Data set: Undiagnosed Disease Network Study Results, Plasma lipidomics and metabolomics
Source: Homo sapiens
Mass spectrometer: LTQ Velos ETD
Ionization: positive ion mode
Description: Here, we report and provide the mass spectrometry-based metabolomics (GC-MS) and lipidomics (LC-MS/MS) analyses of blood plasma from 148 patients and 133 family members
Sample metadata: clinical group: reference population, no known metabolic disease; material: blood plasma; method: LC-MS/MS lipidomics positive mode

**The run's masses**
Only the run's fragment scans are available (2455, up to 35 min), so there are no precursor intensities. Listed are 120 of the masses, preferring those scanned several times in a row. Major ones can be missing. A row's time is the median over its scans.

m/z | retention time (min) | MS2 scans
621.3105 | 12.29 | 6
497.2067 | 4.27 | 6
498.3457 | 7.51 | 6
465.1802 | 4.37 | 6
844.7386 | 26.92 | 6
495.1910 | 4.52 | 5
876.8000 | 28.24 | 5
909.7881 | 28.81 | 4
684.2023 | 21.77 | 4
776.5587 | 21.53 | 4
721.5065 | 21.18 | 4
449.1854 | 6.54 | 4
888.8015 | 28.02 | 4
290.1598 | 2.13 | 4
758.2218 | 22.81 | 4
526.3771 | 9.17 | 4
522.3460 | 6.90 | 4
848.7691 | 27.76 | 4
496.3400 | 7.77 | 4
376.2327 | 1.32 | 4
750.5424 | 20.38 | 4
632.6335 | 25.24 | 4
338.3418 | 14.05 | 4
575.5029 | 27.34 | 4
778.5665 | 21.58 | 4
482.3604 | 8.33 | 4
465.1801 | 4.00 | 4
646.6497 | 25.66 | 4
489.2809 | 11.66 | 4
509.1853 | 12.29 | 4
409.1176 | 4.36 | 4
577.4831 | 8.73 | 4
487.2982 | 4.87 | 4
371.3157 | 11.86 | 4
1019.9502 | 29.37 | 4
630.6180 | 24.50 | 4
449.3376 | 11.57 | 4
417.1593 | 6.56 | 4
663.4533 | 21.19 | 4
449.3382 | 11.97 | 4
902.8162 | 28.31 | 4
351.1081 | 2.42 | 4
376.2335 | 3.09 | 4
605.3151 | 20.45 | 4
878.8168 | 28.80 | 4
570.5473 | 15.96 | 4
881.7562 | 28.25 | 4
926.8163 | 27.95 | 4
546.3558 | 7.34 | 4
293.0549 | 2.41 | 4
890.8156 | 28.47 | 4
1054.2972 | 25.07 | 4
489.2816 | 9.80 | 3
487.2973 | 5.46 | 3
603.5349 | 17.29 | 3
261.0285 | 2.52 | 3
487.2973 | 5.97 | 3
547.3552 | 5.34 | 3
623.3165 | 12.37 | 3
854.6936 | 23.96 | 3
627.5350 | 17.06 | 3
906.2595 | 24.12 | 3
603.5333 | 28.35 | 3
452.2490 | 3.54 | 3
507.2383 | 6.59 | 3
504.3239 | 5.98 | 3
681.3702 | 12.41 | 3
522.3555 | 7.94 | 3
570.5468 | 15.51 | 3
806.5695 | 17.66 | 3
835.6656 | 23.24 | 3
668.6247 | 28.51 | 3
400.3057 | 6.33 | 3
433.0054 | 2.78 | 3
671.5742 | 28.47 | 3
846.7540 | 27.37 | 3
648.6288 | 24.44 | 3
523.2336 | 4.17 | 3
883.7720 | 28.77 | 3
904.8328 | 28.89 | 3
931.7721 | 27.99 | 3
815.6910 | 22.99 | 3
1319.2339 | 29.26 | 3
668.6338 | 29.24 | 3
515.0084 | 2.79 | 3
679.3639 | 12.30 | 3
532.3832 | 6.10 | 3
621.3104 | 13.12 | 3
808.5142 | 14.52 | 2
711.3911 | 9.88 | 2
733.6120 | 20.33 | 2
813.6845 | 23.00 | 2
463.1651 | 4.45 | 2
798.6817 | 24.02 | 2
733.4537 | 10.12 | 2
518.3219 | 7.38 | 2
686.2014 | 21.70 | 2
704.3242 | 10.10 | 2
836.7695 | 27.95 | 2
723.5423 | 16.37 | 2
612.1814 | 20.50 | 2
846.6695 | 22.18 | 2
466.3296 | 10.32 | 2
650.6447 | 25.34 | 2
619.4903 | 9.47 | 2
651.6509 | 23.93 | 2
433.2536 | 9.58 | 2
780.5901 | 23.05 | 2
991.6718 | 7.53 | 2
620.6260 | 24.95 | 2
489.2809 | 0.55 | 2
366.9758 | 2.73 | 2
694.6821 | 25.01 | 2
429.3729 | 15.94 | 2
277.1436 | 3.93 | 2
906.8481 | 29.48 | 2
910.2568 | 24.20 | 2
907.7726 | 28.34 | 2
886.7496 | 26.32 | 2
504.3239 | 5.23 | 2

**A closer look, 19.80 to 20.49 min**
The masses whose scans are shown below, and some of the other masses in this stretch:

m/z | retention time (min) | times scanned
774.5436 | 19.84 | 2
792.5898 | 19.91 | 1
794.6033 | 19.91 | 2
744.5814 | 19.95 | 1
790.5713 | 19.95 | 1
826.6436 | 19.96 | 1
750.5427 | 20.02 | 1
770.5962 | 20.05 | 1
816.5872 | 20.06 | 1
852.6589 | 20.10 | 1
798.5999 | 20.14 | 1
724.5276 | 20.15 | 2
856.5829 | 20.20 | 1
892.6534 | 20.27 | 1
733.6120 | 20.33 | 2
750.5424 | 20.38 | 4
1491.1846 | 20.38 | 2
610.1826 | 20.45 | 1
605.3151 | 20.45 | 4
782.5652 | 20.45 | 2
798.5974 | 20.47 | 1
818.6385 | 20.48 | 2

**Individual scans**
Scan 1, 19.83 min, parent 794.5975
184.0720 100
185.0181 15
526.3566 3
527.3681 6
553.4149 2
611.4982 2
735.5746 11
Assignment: Best ion formula, uncertain: C46H83NO7P+. What was isolated is the M+2 isotope of that ion.

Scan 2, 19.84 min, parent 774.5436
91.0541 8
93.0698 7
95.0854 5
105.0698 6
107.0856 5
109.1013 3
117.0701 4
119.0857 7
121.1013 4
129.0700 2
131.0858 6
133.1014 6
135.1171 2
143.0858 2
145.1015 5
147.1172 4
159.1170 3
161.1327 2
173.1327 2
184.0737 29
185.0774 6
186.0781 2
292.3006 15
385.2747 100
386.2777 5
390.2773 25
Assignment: Lipid PE O-40:8 (C45H76NO7P, [M+H]+), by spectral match. Class: ether phosphatidylethanolamine.
Fragment ions: 390.2773 = C20H41NO4P+; 385.2747 = C25H37O3+; 292.3006 = C20H38N+; 184.0737 = C5H15NO4P+; 173.1327 = C13H17+; 161.1327 = C12H17+; 159.1170 = C12H15+; 147.1172 = C11H15+; 145.1015 = C11H13+; 143.0858 = C11H11+; 135.1171 = C10H15+; 133.1014 = C10H13+; 131.0858 = C10H11+; 129.0700 = C10H9+; 121.1013 = C9H13+; 119.0857 = C9H11+; 117.0701 = C9H9+; 109.1013 = C8H13+; 107.0856 = C8H11+; 105.0698 = C8H9+; 95.0854 = C7H11+; 93.0698 = C7H9+; 91.0541 = C7H7+

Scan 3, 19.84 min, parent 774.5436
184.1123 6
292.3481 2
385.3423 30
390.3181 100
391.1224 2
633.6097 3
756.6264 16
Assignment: Best ion formula, uncertain: C45H77NO7P+. This scan alone may not settle the call.

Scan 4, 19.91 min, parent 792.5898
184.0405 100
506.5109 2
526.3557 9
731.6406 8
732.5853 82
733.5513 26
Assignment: Best ion formula, uncertain: C46H83NO7P+. (p = 0.67).
Fragment ions: 733.5513 = C44H78O6P+ (loss of C2H5NO); 732.5853 = C45H81O5P+•; 184.0405 = C11H6NO2+

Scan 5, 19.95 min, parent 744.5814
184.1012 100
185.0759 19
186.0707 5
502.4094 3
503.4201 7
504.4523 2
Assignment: Best ion formula, uncertain: C42H81NO7P+. What was isolated is the M+2 isotope of that ion. (p = 0.58)

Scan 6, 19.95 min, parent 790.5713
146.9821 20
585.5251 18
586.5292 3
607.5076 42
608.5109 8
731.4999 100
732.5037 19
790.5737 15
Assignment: Likely formula C44H82NO7P ([M+Na]+, ion C44H82NNaO7P+). (p = 0.74). Class: Glycerophospholipids.
Fragment ions: 790.5737 = precursor; 731.4999 = C41H73NaO7P+ (loss of C3H9N); 585.5251 = C39H69O3+; 146.9821 = C2H5NaO4P+

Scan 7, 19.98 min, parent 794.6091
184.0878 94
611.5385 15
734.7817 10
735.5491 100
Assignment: Best ion formula, uncertain: C46H85NO7P+. (p = 0.79). Class: Glycerophospholipids. This scan alone may not settle the call.
Fragment ions: 611.5385 = C41H71O3+

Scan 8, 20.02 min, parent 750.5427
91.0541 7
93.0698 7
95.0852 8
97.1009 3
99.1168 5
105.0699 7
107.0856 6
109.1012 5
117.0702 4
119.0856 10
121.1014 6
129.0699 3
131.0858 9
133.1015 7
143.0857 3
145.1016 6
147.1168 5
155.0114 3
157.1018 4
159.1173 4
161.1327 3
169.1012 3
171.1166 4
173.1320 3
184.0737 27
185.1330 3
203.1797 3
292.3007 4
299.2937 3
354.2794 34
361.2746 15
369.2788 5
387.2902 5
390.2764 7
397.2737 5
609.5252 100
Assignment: Ion formula C43H77NO7P+; adduct and structure open. (p = 0.99). Class: Glycerophospholipids.
Fragment ions: 609.5252 = C41H69O3+; 397.2737 = C26H37O3+; 390.2764 = C20H41NO4P+; 387.2902 = C25H39O3+; 369.2788 = C25H37O2+; 361.2746 = C23H37O3+; 354.2794 = C24H36NO+; 184.0737 = C5H15NO4P+; 159.1173 = C12H15+; 147.1168 = C11H15+; 145.1016 = C11H13+; 133.1015 = C10H13+; 131.0858 = C10H11+; 121.1014 = C9H13+; 119.0856 = C9H11+; 109.1012 = C8H13+; 107.0856 = C8H11+; 105.0699 = C8H9+; 99.1168 = C7H15+; 95.0852 = C7H11+; 93.0698 = C7H9+; 91.0541 = C7H7+

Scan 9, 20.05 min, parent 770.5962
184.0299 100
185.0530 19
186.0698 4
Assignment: Best ion formula, uncertain: C44H83NO7P+. What was isolated is the M+2 isotope of that ion.

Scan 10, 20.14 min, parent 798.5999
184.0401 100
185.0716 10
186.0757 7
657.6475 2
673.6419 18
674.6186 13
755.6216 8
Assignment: Best ion formula, uncertain: C45H85NO8P+.
Fragment ions: 186.0757 = C8H12NO4+; 184.0401 = C11H6NO2+

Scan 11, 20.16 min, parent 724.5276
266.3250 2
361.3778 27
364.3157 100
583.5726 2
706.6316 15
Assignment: Best ion formula, uncertain: C41H75NO7P+. This scan alone may not settle the call.

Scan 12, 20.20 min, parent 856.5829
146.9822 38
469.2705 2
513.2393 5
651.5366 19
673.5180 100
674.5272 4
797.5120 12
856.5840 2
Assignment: A weak lead: PC 40:6, C48H84NO8P, [M+Na]+. (p = 0.61).
Fragment ions: 856.5840 = precursor; 797.5120 = C45H75NaO8P+ (loss of C3H9N); 651.5366 = C43H71O4+; 513.2393 = C27H39NaO6P+; 146.9822 = C2H5NaO4P+

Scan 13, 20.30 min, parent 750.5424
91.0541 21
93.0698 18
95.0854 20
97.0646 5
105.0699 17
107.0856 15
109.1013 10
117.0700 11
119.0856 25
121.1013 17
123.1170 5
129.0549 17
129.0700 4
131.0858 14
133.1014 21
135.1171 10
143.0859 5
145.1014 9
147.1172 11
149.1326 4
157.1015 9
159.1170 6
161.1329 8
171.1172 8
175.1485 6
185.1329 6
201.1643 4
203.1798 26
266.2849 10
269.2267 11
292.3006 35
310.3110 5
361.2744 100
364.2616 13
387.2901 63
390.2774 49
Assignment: Ion formula C43H77NO7P+; adduct and structure open. (p = 1.00). Class: Glycerophospholipids.
Fragment ions: 390.2774 = C20H41NO4P+; 387.2901 = C25H39O3+; 364.2616 = C18H39NO4P+; 361.2744 = C23H37O3+; 310.3110 = C20H40NO+; 292.3006 = C20H38N+; 269.2267 = C20H29+; 266.2849 = C18H36N+; 203.1798 = C15H23+; 185.1329 = C14H17+; 175.1485 = C13H19+; 171.1172 = C13H15+; 161.1329 = C12H17+; 159.1170 = C12H15+; 157.1015 = C12H13+; 149.1326 = C11H17+; 147.1172 = C11H15+; 145.1014 = C11H13+; 143.0859 = C11H11+; 135.1171 = C10H15+; 133.1014 = C10H13+; 131.0858 = C10H11+; 129.0700 = C10H9+; 129.0549 = C6H9O3+; 123.1170 = C9H15+; 121.1013 = C9H13+; 119.0856 = C9H11+; 117.0700 = C9H9+; 109.1013 = C8H13+; 107.0856 = C8H11+; 105.0699 = C8H9+; 97.0646 = C6H9O+; 95.0854 = C7H11+; 93.0698 = C7H9+; 91.0541 = C7H7+

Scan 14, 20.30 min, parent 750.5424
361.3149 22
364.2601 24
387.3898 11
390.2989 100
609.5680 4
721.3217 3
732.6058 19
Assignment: Best ion formula, uncertain: C43H77NO7P+.

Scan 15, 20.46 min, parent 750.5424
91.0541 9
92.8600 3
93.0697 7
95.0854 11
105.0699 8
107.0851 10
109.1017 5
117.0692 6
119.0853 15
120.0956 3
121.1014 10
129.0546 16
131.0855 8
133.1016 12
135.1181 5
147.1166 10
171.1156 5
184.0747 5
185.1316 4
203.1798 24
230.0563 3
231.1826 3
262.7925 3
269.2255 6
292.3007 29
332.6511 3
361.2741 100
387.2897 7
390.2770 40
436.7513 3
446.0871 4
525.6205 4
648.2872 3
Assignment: Ion formula C43H77NO7P+; adduct and structure open. (p = 1.00). Class: Glycerophospholipids.
Fragment ions: 390.2770 = C20H41NO4P+; 387.2897 = C25H39O3+; 361.2741 = C23H37O3+; 292.3007 = C20H38N+; 203.1798 = C15H23+; 147.1166 = C11H15+; 133.1016 = C10H13+; 131.0855 = C10H11+; 129.0546 = C6H9O3+; 121.1014 = C9H13+; 119.0853 = C9H11+; 117.0692 = C9H9+; 109.1017 = C8H13+; 107.0851 = C8H11+; 105.0699 = C8H9+; 95.0854 = C7H11+; 93.0697 = C7H9+; 91.0541 = C7H7+

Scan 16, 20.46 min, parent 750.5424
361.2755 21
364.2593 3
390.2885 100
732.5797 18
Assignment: Ion formula C43H77NO7P+; adduct and structure open. (p = 0.97). Class: Glycerophospholipids.
Fragment ions: 361.2755 = C23H37O3+

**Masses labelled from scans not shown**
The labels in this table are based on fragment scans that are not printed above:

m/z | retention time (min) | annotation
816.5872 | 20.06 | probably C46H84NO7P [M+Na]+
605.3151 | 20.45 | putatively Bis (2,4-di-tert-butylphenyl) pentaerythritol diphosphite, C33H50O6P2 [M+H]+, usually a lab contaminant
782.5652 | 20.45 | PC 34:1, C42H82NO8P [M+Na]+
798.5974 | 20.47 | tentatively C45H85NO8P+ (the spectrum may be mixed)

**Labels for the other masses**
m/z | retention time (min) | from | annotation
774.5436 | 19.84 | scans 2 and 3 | putatively PE O-40:8, C45H76NO7P [M+H]+
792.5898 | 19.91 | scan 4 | tentatively C46H83NO7P+
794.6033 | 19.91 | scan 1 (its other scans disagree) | perhaps an isotope peak of C46H83NO7P+
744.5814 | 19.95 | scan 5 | perhaps an isotope peak of C42H81NO7P+
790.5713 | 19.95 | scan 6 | probably C44H82NO7P [M+Na]+
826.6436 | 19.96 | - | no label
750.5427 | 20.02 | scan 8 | C43H77NO7P+
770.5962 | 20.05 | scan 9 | perhaps an isotope peak of C44H83NO7P+
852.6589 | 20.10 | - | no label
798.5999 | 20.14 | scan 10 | tentatively C45H85NO8P+
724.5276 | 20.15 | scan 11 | tentatively C41H75NO7P+
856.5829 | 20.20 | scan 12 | tentatively PC 40:6, C48H84NO8P [M+Na]+
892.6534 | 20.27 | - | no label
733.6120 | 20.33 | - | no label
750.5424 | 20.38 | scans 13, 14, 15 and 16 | C43H77NO7P+
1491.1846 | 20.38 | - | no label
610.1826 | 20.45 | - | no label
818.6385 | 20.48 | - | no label